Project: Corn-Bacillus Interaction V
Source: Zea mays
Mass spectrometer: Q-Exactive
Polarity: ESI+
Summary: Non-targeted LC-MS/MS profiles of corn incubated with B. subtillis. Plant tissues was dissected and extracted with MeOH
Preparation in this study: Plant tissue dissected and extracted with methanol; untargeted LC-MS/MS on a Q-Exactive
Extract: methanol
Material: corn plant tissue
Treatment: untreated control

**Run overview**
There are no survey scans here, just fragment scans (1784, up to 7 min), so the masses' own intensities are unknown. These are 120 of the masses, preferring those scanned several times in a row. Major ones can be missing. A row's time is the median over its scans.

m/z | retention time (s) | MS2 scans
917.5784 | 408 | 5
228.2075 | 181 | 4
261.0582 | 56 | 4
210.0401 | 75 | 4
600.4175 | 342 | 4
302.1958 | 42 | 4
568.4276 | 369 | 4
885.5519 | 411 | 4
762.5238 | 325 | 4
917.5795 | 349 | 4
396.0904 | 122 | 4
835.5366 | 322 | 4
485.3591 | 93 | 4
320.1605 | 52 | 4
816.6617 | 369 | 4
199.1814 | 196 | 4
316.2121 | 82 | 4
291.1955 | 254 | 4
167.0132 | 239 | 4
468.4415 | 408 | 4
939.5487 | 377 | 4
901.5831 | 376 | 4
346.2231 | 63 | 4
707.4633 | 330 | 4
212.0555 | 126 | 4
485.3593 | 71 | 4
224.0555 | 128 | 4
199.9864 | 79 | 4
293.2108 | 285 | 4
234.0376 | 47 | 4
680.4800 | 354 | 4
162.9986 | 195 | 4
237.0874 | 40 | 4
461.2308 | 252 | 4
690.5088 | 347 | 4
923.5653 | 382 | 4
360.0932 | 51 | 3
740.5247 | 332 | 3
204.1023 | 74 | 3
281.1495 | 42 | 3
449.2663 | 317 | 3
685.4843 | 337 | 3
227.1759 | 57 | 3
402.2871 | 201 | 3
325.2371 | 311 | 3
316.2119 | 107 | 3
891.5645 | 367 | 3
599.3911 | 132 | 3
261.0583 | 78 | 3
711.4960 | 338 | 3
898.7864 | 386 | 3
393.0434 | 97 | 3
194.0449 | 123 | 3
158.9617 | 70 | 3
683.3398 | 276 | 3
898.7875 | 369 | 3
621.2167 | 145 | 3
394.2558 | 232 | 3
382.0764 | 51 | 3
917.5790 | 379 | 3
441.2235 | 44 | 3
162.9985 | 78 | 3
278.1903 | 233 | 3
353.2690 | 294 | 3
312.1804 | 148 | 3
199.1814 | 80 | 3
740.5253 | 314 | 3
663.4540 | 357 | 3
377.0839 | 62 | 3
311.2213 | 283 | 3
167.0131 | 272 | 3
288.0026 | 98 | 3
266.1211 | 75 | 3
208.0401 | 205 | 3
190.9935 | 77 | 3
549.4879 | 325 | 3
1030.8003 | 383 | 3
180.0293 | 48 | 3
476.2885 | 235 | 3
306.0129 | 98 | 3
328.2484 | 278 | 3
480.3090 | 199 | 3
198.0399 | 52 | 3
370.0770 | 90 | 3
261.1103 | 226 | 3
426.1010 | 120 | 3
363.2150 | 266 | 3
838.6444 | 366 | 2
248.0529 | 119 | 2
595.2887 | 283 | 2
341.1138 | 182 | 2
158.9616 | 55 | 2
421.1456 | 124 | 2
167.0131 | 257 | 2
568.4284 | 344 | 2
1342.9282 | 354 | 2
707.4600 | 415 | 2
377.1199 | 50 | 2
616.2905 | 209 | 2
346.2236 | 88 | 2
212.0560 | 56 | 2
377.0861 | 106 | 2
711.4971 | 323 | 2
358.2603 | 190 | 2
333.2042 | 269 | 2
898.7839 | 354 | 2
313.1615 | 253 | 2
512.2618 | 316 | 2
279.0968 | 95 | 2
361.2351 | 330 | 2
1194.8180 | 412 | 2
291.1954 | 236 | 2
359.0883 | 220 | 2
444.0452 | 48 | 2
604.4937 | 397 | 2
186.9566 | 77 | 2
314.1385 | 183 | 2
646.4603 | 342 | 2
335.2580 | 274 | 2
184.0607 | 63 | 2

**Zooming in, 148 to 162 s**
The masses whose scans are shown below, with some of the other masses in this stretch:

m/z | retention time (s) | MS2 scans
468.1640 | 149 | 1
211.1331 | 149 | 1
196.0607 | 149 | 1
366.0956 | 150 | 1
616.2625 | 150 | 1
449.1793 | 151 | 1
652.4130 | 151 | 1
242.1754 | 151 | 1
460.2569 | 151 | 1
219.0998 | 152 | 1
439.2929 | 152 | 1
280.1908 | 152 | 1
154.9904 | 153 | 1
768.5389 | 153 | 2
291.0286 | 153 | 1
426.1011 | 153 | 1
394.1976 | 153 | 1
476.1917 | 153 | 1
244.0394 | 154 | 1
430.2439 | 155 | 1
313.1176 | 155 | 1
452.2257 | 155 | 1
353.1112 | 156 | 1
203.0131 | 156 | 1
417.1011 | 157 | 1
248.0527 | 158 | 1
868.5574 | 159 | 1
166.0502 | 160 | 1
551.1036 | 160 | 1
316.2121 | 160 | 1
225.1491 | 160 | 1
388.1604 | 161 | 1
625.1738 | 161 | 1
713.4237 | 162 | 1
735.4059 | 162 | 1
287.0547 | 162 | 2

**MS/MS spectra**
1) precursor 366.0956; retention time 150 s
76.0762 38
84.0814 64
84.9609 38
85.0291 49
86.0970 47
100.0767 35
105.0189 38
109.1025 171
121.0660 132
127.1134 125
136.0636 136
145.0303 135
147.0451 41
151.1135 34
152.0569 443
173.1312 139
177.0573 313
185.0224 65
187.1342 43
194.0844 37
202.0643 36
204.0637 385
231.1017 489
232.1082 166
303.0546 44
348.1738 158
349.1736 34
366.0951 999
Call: Best ion formula, uncertain: C18H17NNaO6+. A better scan would help confirm this.

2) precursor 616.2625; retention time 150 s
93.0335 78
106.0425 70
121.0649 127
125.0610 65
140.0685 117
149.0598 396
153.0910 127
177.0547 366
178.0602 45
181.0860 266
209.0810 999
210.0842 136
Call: [M+NH4]+ of C28H38O14; a weak lead is COc1cc(C(O)C(COC2OC(CO)C(O)C(O)C2O)Oc2c(OC)cc(C=CCO)cc2OC)cc(OC)c1O or something close to it.
Possible structures for C28H38O14 [M+NH4]+ (probability):
  7% COc1cc(C(O)C(COC2OC(CO)C(O)C(O)C2O)Oc2c(OC)cc(C=CCO)cc2OC)cc(OC)c1O
  4% COc1cc(C=CCO)cc(OC)c1OC(CO)C(O)c1cc(OC)c(OC2OC(CO)C(O)C(O)C2O)c(OC)c1
  3% COc1cc(C(O)C(COC2C(O)OC(CO)C(O)C2O)Oc2c(OC)cc(C=CCO)cc2OC)cc(OC)c1O
  86% not listed
Assigned peaks:
  209.0810 C11H13O4+
  181.0860 C10H13O3+
  177.0547 C10H9O3+
  153.0910 C9H13O2+
  149.0598 C9H9O2+
  121.0649 C8H9O+
  93.0335 C6H5O+

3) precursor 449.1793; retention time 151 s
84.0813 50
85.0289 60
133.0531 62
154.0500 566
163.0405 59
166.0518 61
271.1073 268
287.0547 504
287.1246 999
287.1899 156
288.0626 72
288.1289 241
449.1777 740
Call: Composition C21H30NaO9+; not identified further. A better scan would help confirm this.

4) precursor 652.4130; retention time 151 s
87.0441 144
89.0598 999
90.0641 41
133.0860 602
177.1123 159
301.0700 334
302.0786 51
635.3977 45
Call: [M+NH4]+ of C28H58O15, probably HO-PEG14-OH, OCCOCCOCCOCCOCCOCCOCCOCCOCCOCCOCCOCCOCCOCCO. Likely class: Organooxygen compounds.
Possible structures for C28H58O15 [M+NH4]+ (probability):
  83% HO-PEG14-OH, OCCOCCOCCOCCOCCOCCOCCOCCOCCOCCOCCOCCOCCOCCO
  17% not listed
Assigned peaks:
  177.1123 C8H17O4+
  133.0860 C6H13O3+
  89.0598 C4H9O2+
  87.0441 C4H7O2+

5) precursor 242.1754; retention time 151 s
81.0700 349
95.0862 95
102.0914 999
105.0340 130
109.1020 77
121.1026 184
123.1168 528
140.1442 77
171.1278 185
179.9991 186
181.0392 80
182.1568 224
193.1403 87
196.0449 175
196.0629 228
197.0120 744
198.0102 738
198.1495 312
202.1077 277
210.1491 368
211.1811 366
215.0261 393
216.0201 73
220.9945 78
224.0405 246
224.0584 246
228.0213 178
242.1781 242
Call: Best ion formula, uncertain: C13H24NO3+. Some main peaks are unassigned, so the spectrum may be mixed.

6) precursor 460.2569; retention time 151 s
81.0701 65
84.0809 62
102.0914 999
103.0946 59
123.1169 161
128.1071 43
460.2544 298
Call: By mass alone: 123.1169 C9H15+, 84.0809 C5H10N+, 81.0701 C6H9+. Formula candidates: C22H38NO9+ 0.10.

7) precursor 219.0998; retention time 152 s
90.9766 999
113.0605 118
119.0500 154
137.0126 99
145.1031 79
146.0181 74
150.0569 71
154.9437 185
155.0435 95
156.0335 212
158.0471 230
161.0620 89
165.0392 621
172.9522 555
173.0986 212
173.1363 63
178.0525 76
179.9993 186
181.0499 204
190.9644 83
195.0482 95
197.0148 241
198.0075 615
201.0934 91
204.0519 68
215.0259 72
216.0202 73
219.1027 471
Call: Composition C11H16NaO3+; not identified further. Another ion of the same compound would help confirm this. Some main peaks are unassigned, so the spectrum may be mixed.

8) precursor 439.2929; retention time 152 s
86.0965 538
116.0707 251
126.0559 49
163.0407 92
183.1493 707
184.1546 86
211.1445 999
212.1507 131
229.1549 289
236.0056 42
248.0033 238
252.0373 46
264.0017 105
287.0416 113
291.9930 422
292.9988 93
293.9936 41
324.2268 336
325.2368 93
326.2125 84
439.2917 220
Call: Likely formula C22H38N4O5 ([M+H]+, ion C22H39N4O5+).
Possible structures for C22H38N4O5 [M+H]+ (probability):
  7% CC(C)CC(N)C(=O)N1CCCC1C(=O)NC(CC(C)C)C(=O)N1CCCC1C(=O)O (in silico)
  4% CCC(C)C(N)C(=O)N1CCCC1C(=O)NC(CC(C)C)C(=O)N1CCCC1C(=O)O (in silico)
  3% CCC(C)C(NC(=O)C1CCCN1C(=O)C(N)CC(C)C)C(=O)N1CCCC1C(=O)O (in silico)
  86% not listed
Assigned peaks:
  439.2917 C22H39N4O5+ precursor
  326.2125 C21H28NO2+
  325.2368 C19H33O4+
  324.2268 C17H30N3O3+
  229.1549 C11H21N2O3+
  211.1445 C11H19N2O2+
  183.1493 C10H19N2O+
  126.0559 C6H8NO2+
  116.0707 C5H10NO2+
  86.0965 C5H12N+

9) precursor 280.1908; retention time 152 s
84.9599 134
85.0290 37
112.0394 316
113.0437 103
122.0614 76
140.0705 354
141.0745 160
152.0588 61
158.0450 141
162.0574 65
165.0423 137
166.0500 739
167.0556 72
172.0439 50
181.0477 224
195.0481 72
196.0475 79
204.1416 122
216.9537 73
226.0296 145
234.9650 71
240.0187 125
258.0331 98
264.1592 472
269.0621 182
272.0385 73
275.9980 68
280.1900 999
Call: Best ion formula, uncertain: C16H26NO3+.
Assigned peaks:
  280.1900 C16H26NO3+ precursor
  264.1592 C15H22NO3+ (loss of CH4)
  166.0500 C8H8NO3+
  140.0705 C7H10NO2+
  112.0394 C5H6NO2+
  85.0290 C4H5O2+

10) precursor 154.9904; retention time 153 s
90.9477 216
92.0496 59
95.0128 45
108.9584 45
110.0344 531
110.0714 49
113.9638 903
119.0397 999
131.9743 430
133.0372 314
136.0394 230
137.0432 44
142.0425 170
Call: Likely inorganic or metal-containing ion. A better scan would help confirm this.

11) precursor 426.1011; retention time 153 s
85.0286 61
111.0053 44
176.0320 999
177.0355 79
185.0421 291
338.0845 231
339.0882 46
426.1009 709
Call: Likely formula C16H21NO11 ([M+Na]+, ion C16H21NNaO11+).
Assigned peaks:
  426.1009 C16H21NNaO11+ precursor
  338.0845 C13H17NNaO8+ (loss of C3H4O3)
  185.0421 C6H10NaO5+
  176.0320 C7H7NNaO3+
  111.0053 C3H4NaO3+
  85.0286 C4H5O2+

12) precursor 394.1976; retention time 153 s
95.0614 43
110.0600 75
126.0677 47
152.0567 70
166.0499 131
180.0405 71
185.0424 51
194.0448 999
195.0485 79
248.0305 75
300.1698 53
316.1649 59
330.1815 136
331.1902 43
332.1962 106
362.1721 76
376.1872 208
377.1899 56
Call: Neutral losses: H2O to 376.1872, CH2O2 + H2O to 330.1815. Formula candidates: C19H28N3O6+ 0.64. Top candidate: [M+H]+ of C19H27N3O6. Under C19H28N3O6+: peaks explained: 376.1872 C19H26N3O5+, 362.1721 C18H24N3O5+, 332.1962 C18H26N3O3+, 330.1815 C18H24N3O3+, 316.1649 C17H22N3O3+, 300.1698 C17H22N3O2+, 194.0448 C9H8NO4+, 180.0405 C7H6N3O3+, 166.0499 C8H8NO3+, 110.0600 C6H8NO+, 95.0614 C5H7N2+.

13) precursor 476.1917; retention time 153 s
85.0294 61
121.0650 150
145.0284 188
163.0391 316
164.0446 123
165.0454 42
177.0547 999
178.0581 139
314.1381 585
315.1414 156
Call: Likely formula C24H29NO9 ([M+H]+, ion C24H30NO9+).
Possible structures for C24H29NO9 [M+H]+ (probability):
  47% COc1cc(C=CC(=O)NCCc2ccc(O)cc2)ccc1OC1OC(CO)C(O)C(O)C1O
  30% N-feruloyl tyramine-4-O-glucoside, COc1cc(C=CC(=O)NCCc2ccc(OC3OC(CO)C(O)C(O)C3O)cc2)ccc1O
  23% not listed
Assigned peaks:
  314.1381 C18H20NO4+
  177.0547 C10H9O3+
  163.0391 C9H7O3+
  145.0284 C9H5O2+
  121.0650 C8H9O+
  85.0294 C4H5O2+

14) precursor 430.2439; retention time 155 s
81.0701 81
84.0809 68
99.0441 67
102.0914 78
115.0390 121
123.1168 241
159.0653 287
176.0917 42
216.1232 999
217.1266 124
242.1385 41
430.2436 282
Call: [M+H]+ of C21H35NO8, probably COC(=O)CCC(=O)OCCN1C(C)(C)CC(OC(=O)CCC(=O)OC)CC1(C)C. Likely class: Carboxylic acids and derivatives.
Possible structures for C21H35NO8 [M+H]+ (probability):
  78% COC(=O)CCC(=O)OCCN1C(C)(C)CC(OC(=O)CCC(=O)OC)CC1(C)C
  22% not listed
Assigned peaks:
  430.2436 C21H36NO8+ precursor
  242.1385 C12H20NO4+
  216.1232 C10H18NO4+
  176.0917 C7H14NO4+
  159.0653 C7H11O4+
  123.1168 C9H15+
  115.0390 C5H7O3+
  102.0914 C5H12NO+
  99.0441 C5H7O2+
  84.0809 C5H10N+ tetrahydropyridinium (piperidine type)
  81.0701 C6H9+

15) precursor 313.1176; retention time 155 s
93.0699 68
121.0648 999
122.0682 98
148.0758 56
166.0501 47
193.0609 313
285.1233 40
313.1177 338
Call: Likely formula C17H16N2O4 ([M+H]+, ion C17H17N2O4+). A better scan would help confirm this.
Possible structures (probability):
  9% O=C1COc2cc(C(=O)NC3CCCc4occc43)ccc2N1 as [M+H]+
  4% Miraxanthin-III, O=C(O)C1=CC(=CC=NCCc2ccc(O)cc2)CC(C(=O)O)N1 as [M+H-H2O]+
  3% O=C(C=Cc1ccc([N+](=O)[O-])cc1)NCCc1ccc(O)cc1 as [M+H]+
  84% not listed
Assigned peaks:
  313.1177 C17H17N2O4+ precursor
  285.1233 C16H17N2O3+ (loss of CO)
  193.0609 C9H9N2O3+
  166.0501 C8H8NO3+
  148.0758 C9H10NO+
  121.0648 C8H9O+
  93.0699 C7H9+

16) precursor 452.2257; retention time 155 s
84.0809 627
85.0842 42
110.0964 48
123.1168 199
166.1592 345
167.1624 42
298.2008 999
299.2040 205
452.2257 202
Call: Appears at about the same time as scan 14, and the two masses fit one molecule, C21H35NO8, as [M+H]+ there and [M+Na]+ here. [M+Na]+ of C21H35NO8; best candidate, uncertain: COC(=O)CCC(=O)OCCN1C(C)(C)CC(OC(=O)CCC(=O)OC)CC1(C)C.
Possible structures for C21H35NO8 [M+Na]+ (probability):
  52% COC(=O)CCC(=O)OCCN1C(C)(C)CC(OC(=O)CCC(=O)OC)CC1(C)C
  48% not listed
Assigned peaks:
  452.2257 C21H35NNaO8+ precursor
  166.1592 C11H20N+
  123.1168 C9H15+
  110.0964 C7H12N+
  84.0809 C5H10N+

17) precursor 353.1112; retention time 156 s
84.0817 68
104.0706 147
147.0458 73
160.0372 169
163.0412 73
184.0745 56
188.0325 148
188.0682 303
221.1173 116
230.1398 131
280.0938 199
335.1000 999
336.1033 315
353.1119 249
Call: Neutral losses: H2O to 335.1000. By mass alone: 104.0706 C4H10NO2+, 84.0817 C5H10N+.

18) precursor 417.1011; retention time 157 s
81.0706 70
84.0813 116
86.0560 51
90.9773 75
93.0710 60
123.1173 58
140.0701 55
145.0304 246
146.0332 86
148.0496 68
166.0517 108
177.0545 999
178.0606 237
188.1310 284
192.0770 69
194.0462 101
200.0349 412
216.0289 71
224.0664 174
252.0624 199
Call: By mass alone: 123.1173 C9H15+, 84.0813 C5H10N+, 81.0706 C6H9+.

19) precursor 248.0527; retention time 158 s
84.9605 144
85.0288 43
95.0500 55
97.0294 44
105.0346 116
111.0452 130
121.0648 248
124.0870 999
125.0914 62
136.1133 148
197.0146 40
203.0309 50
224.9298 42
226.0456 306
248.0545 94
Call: Composition C10H11NNaO5+; not identified further. Another ion of the same compound would help confirm this. Some main peaks are unassigned, so the spectrum may be mixed.

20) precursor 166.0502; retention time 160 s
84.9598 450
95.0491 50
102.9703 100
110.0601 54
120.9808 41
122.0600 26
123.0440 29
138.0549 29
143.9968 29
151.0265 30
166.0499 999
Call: Likely calcium adduct ion: CaC2H12N3O3+.

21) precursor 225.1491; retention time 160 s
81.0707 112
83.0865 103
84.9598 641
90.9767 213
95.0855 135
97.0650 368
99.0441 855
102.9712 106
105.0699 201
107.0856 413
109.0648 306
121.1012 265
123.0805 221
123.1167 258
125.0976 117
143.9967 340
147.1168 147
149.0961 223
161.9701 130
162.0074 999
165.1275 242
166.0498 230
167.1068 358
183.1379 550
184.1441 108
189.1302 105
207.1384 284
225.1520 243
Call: Likely formula C13H20O3 ([M+H]+, ion C13H21O3+).
Assigned peaks:
  207.1384 C13H19O2+ (loss of H2O)
  183.1379 C11H19O2+ (loss of C2H2O)
  167.1068 C10H15O2+ (loss of C3H6O)
  165.1275 C11H17O+ (loss of C2H4O2)
  149.0961 C10H13O+ (loss of C3H8O2)
  147.1168 C11H15+ (loss of C2H6O3)
  123.1167 C9H15+
  123.0805 C8H11O+
  121.1012 C9H13+
  109.0648 C7H9O+
  107.0856 C8H11+
  105.0699 C8H9+
  99.0441 C5H7O2+
  97.0650 C6H9O+
  95.0855 C7H11+
  83.0865 C6H11+
  81.0707 C6H9+

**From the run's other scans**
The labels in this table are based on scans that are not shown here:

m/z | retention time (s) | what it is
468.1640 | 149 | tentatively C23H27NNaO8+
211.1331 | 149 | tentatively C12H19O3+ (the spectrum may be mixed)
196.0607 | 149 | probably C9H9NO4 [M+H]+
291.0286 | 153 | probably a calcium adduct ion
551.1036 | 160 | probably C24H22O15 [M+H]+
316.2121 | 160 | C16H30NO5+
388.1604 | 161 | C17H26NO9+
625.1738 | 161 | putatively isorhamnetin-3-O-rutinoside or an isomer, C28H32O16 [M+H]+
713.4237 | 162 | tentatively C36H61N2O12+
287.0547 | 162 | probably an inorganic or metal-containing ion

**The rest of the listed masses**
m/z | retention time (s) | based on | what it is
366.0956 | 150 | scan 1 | tentatively C18H17NNaO6+
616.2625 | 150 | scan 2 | tentatively COc1cc(C(O)C(COC2OC(CO)C(O)C(O)C2O)Oc2c(OC)cc(C=CCO)cc2OC)cc(OC)c1O or an isomer, C28H38O14 [M+NH4]+
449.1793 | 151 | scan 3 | probably C21H30NaO9+
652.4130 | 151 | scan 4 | likely HO-PEG14-OH, C28H58O15 [M+NH4]+, usually a lab contaminant
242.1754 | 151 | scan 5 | tentatively C13H24NO3+ (the spectrum may be mixed)
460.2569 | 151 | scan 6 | not assigned
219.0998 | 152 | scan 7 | probably C11H16NaO3+ (the spectrum may be mixed)
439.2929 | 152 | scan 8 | probably C22H38N4O5 [M+H]+
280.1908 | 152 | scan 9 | tentatively C16H26NO3+
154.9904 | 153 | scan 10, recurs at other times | probably an inorganic or metal-containing ion (perhaps background, or a peak's tail)
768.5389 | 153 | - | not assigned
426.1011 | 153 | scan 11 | probably C16H21NO11 [M+Na]+
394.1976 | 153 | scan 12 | not assigned
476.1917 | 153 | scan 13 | probably C24H29NO9 [M+H]+
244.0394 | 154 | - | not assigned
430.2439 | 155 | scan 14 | likely COC(=O)CCC(=O)OCCN1C(C)(C)CC(OC(=O)CCC(=O)OC)CC1(C)C, C21H35NO8 [M+H]+, usually a lab contaminant
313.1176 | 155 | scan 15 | probably C17H16N2O4 [M+H]+
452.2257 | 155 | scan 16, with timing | probably [M+Na]+ of the molecule that gives 430.2439 (C21H35NO8), usually a lab contaminant
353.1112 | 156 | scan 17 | not assigned
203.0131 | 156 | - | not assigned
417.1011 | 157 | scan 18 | not assigned
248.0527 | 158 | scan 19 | probably C10H11NNaO5+ (the spectrum may be mixed)
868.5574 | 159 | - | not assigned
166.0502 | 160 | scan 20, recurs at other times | probably a calcium adduct ion (perhaps background, or a peak's tail)
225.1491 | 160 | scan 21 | probably C13H20O3 [M+H]+
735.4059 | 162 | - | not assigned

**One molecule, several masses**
- At 155 s, 2 masses probably come from one molecule, likely COC(=O)CCC(=O)OCCN1C(C)(C)CC(OC(=O)CCC(=O)OC)CC1(C)C (C21H35NO8), usually a lab contaminant: 430.2439 [M+H]+ and 452.2257 [M+Na]+.